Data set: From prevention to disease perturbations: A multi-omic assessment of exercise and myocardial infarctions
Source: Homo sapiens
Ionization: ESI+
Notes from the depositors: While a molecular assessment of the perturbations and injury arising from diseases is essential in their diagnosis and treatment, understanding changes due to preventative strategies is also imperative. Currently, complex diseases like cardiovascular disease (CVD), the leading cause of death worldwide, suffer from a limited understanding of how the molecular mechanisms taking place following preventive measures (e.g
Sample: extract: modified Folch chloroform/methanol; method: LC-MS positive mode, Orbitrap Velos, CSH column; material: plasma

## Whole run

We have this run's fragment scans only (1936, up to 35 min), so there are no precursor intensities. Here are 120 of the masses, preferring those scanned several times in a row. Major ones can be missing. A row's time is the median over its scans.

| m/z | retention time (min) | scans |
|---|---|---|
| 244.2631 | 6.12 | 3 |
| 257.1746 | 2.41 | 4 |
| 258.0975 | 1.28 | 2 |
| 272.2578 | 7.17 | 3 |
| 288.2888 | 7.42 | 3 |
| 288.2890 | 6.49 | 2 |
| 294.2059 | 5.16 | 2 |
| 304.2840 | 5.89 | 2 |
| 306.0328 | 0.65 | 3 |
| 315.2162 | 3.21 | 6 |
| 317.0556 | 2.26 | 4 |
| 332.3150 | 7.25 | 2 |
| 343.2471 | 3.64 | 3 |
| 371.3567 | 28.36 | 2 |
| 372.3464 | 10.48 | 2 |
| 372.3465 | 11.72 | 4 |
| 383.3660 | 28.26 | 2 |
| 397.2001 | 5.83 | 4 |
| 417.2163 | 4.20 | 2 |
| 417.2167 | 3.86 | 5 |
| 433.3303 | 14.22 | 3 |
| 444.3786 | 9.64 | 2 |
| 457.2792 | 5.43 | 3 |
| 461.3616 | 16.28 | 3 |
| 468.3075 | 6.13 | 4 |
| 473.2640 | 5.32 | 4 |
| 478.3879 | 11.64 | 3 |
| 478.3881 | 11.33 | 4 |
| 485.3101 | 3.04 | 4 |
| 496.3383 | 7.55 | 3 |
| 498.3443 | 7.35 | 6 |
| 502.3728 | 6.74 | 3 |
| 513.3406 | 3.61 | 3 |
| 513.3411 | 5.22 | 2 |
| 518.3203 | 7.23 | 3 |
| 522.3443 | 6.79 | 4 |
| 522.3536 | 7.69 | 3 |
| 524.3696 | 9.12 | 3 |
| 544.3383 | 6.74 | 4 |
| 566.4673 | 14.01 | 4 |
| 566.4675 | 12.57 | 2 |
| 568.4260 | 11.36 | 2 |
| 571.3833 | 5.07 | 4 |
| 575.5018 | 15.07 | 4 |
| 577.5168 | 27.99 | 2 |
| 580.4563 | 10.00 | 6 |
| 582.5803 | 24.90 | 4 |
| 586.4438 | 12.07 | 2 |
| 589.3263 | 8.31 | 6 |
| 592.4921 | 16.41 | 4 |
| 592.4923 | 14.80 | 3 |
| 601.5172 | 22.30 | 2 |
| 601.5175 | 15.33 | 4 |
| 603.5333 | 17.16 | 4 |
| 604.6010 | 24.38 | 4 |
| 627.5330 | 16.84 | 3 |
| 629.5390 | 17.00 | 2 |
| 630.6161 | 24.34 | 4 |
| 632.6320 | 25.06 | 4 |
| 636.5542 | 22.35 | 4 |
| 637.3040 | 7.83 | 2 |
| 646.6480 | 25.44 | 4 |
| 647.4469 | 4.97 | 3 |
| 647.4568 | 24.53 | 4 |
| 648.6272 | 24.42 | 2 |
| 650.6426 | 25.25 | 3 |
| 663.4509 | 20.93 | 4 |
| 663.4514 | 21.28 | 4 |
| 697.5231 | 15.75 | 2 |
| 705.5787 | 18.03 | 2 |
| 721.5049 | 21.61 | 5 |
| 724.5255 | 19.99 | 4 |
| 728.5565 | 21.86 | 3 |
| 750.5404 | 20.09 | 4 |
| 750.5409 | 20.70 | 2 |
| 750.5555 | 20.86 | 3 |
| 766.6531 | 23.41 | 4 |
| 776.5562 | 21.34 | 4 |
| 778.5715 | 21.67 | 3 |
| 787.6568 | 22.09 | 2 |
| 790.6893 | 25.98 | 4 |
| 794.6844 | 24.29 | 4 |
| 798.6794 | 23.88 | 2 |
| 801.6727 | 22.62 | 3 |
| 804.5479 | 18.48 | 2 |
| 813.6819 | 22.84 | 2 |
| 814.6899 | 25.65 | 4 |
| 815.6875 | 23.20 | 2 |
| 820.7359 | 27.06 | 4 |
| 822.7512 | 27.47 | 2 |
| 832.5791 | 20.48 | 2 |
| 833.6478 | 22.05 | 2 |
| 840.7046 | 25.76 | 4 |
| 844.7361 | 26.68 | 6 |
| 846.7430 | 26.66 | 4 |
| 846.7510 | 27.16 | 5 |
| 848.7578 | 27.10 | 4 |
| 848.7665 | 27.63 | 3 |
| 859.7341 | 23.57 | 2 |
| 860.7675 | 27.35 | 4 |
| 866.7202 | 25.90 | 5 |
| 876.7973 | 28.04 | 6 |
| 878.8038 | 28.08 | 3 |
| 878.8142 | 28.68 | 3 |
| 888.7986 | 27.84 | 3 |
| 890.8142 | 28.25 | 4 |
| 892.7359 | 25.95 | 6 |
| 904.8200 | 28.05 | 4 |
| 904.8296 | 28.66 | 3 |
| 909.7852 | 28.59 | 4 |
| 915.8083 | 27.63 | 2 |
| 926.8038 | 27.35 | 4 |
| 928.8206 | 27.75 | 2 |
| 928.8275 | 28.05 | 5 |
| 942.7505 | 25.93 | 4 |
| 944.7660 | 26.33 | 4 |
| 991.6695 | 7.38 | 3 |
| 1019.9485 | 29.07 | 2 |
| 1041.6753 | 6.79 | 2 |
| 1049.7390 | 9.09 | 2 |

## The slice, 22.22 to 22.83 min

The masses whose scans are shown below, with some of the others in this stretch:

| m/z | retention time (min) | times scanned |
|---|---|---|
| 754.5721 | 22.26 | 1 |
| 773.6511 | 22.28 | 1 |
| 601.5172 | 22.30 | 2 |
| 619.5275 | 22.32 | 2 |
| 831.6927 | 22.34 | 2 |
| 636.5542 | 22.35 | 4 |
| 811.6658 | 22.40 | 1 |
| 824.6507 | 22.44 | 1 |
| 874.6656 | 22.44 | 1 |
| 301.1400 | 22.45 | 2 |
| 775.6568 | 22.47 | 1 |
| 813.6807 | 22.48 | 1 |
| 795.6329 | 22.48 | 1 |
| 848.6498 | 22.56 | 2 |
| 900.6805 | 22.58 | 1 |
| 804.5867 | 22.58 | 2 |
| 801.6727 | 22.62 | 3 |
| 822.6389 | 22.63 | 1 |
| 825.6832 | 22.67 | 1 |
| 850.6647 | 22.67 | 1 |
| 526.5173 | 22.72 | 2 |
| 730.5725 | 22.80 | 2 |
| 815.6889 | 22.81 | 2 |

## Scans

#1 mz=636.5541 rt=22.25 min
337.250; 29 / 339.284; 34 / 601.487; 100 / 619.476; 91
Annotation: Composition C39H74NO5+; not identified further. A better scan would help confirm this. Some main peaks are unassigned, so the spectrum may be mixed.

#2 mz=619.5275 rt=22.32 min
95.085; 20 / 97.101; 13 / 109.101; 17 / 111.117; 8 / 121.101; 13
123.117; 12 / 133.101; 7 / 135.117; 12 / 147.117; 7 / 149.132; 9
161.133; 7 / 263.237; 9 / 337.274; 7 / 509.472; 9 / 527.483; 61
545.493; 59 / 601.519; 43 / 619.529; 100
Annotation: C39H71O5+; most likely C39H70O5 as [M+H]+. No structure assigned.
Assigned peaks:
  619.529 C39H71O5+ precursor
  601.519 C39H69O4+ (loss of H2O)
  545.493 C36H65O3+ (loss of C3H6O2)
  527.483 C36H63O2+ (loss of C3H8O3)
  509.472 C36H61O+
  337.274 C21H37O3+
  263.237 C18H31O+
  161.133 C12H17+
  149.132 C11H17+
  147.117 C11H15+
  135.117 C10H15+
  133.101 C10H13+
  123.117 C9H15+
  121.101 C9H13+
  111.117 C8H15+
  109.101 C8H13+
  97.101 C7H13+
  95.085 C7H11+

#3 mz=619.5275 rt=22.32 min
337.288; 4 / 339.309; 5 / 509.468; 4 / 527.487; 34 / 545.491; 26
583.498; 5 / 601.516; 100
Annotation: Best ion formula, uncertain: C39H71O5+.

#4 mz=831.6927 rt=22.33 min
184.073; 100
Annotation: C47H96N2O7P+; most likely C47H95N2O7P as [M+H]+. No structure assigned.
Assigned peaks:
  184.073 C5H15NO4P+

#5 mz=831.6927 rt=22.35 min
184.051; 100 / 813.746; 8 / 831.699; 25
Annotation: C47H96N2O7P+; most likely C47H95N2O7P as [M+H]+. No structure assigned. A better scan would help confirm this.
Assigned peaks:
  831.699 C47H96N2O7P+ precursor
  184.051 C12H8O2+•

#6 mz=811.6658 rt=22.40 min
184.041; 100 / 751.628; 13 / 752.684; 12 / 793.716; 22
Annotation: Best ion formula, uncertain: C47H92N2O6P+. A better scan would help confirm this.

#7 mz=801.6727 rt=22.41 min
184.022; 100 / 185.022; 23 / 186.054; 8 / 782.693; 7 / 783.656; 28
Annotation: Best ion formula, uncertain: C46H92N2O6P+. The selected precursor is its M+2 isotope peak.

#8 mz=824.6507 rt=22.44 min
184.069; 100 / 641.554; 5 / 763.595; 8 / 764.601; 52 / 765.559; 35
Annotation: Best ion formula, uncertain: C48H91NO7P+. Some main peaks are unassigned, so the spectrum may be mixed.

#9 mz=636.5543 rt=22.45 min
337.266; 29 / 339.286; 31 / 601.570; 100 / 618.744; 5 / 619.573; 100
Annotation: Comes out with scan 2, and together they fit one molecule, C39H70O5, as [M+H]+ there and [M+NH4]+ here. That would make the ion C39H74NO5+.

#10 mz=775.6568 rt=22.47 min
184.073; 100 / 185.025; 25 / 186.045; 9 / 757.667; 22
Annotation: Likely the lipid SM 39:1;O2 (C44H89N2O6P, [M+H]+). The selected precursor is its M+2 isotope peak.

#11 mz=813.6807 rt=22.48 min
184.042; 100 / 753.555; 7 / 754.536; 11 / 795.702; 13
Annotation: Composition C47H94N2O6P+; not identified further. A better scan would help confirm this.

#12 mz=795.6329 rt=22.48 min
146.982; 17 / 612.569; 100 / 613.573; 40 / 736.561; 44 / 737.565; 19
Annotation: C44H89N2NaO6P+; most likely C44H89N2O6P as [M+Na]+. No structure assigned.
Assigned peaks:
  736.561 C41H80NNaO6P+ (loss of C3H9N)
  146.982 C2H5NaO4P+

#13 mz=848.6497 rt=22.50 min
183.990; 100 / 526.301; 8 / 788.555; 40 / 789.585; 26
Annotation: Best ion formula, uncertain: C50H91NO7P+. A better scan would help confirm this.

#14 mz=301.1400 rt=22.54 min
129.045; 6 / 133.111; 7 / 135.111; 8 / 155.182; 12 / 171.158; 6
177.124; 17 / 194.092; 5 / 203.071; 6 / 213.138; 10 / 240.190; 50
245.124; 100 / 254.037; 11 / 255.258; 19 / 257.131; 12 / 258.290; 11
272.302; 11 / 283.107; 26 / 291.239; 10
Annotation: Best ion formula, uncertain: C16H22NaO4+. A better scan would help confirm this.

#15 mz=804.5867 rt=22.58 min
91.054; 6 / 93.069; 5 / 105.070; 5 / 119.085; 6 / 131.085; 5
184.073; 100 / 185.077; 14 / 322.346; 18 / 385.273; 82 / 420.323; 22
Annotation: Composition C47H83NO7P+; not identified further. Likely class: Glycerophospholipids.
Assigned peaks:
  420.323 C22H47NO4P+
  385.273 C25H37O3+
  322.346 C22H44N+
  184.073 C5H15NO4P+
  131.085 C10H11+
  119.085 C9H11+
  105.070 C8H9+
  93.069 C7H9+
  91.054 C7H7+

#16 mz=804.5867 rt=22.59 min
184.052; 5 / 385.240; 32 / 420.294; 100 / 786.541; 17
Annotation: Composition C47H83NO7P+; not identified further. A better scan would help confirm this.

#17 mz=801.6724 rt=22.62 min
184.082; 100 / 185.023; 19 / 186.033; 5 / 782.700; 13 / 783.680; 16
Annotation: Best ion formula, uncertain: C46H92N2O6P+. The selected precursor is its M+2 isotope peak.

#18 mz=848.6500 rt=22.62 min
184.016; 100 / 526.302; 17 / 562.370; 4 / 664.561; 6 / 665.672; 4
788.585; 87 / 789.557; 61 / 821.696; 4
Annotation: Best ion formula, uncertain: C50H91NO7P+. A better scan would help confirm this. Some main peaks are unassigned, so the spectrum may be mixed.

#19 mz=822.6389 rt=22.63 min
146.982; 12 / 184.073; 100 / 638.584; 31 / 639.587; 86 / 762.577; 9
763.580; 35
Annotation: A weak lead: PC O-40:5, C48H88NO7P, [M+H]+.
Assigned peaks:
  762.577 C45H81NO6P+ (loss of C3H8O)
  639.587 C47H75+
  184.073 C5H15NO4P+

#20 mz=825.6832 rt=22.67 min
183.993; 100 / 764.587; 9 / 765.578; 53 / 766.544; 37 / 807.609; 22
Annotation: Composition C48H94N2O6P+; not identified further. A better scan would help confirm this. Some main peaks are unassigned, so the spectrum may be mixed.

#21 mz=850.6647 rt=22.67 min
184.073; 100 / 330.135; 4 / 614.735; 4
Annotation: ether phosphatidylcholine; PC O-42:5; C50H92NO7P; [M+H]+. Only the total of carbons and double bonds is known.
Assigned peaks:
  184.073 C5H15NO4P+

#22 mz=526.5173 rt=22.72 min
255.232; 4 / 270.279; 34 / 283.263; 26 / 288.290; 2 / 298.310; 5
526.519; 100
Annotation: Composition C33H68NO3+; not identified further. A better scan would help confirm this.
Assigned peaks:
  526.519 C33H68NO3+ precursor
  298.310 C19H40NO+
  288.290 C17H38NO2+
  283.263 C18H35O2+
  270.279 C17H36NO+
  255.232 C16H31O2+

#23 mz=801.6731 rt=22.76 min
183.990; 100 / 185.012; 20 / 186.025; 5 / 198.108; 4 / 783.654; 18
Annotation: Best ion formula, uncertain: C54H89O4+. Some main peaks are unassigned, so the spectrum may be mixed.

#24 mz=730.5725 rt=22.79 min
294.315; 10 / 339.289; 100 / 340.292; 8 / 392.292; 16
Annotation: Composition C41H81NO7P+; not identified further. Likely class: Glycerophospholipids.
Assigned peaks:
  392.292 C20H43NO4P+
  339.289 C21H39O3+
  294.315 C20H40N+

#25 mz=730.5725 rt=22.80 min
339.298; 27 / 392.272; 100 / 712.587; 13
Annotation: Best ion formula, uncertain: C41H81NO7P+. A better scan would help confirm this.

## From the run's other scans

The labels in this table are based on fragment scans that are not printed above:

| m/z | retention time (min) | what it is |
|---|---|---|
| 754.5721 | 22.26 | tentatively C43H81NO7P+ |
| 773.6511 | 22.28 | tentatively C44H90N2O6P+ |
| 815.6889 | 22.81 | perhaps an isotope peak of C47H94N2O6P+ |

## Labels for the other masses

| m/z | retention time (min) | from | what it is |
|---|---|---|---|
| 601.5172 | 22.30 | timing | probably [M+H-H2O]+ of the molecule that gives 619.5275 (C39H70O5) |
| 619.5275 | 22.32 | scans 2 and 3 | probably C39H70O5 [M+H]+ |
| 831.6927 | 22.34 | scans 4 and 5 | probably C47H95N2O7P [M+H]+ |
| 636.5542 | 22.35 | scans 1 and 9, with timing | probably [M+NH4]+ of the molecule that gives 619.5275 (C39H70O5) |
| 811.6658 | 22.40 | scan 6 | tentatively C47H92N2O6P+ |
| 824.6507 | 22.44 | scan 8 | tentatively C48H91NO7P+ (the spectrum may be mixed) |
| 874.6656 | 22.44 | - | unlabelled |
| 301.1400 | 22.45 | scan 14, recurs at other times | tentatively C16H22NaO4+ (perhaps background, or a peak's tail) |
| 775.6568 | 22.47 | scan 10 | perhaps an isotope peak of C44H90N2O6P+ |
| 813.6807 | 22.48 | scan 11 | probably C47H94N2O6P+ |
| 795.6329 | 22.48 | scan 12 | probably C44H89N2O6P [M+Na]+ |
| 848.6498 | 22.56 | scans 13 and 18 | tentatively C50H91NO7P+ |
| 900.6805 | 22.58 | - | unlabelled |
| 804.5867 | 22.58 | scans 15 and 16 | C47H83NO7P+ |
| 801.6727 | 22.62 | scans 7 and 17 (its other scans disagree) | perhaps an isotope peak of C46H92N2O6P+ |
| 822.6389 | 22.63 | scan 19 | tentatively PC O-40:5, C48H88NO7P [M+H]+ |
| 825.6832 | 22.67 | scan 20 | probably C48H94N2O6P+ (the spectrum may be mixed) |
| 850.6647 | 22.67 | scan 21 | PC O-42:5, C50H92NO7P [M+H]+ |
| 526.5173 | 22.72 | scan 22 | probably C33H68NO3+ |
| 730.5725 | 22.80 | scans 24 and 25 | C41H81NO7P+ |

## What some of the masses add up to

- At 22.32 min, 3 masses probably come from one molecule, C39H70O5: 619.5275 [M+H]+, 636.5542 [M+NH4]+ and 601.5172 [M+H-H2O]+.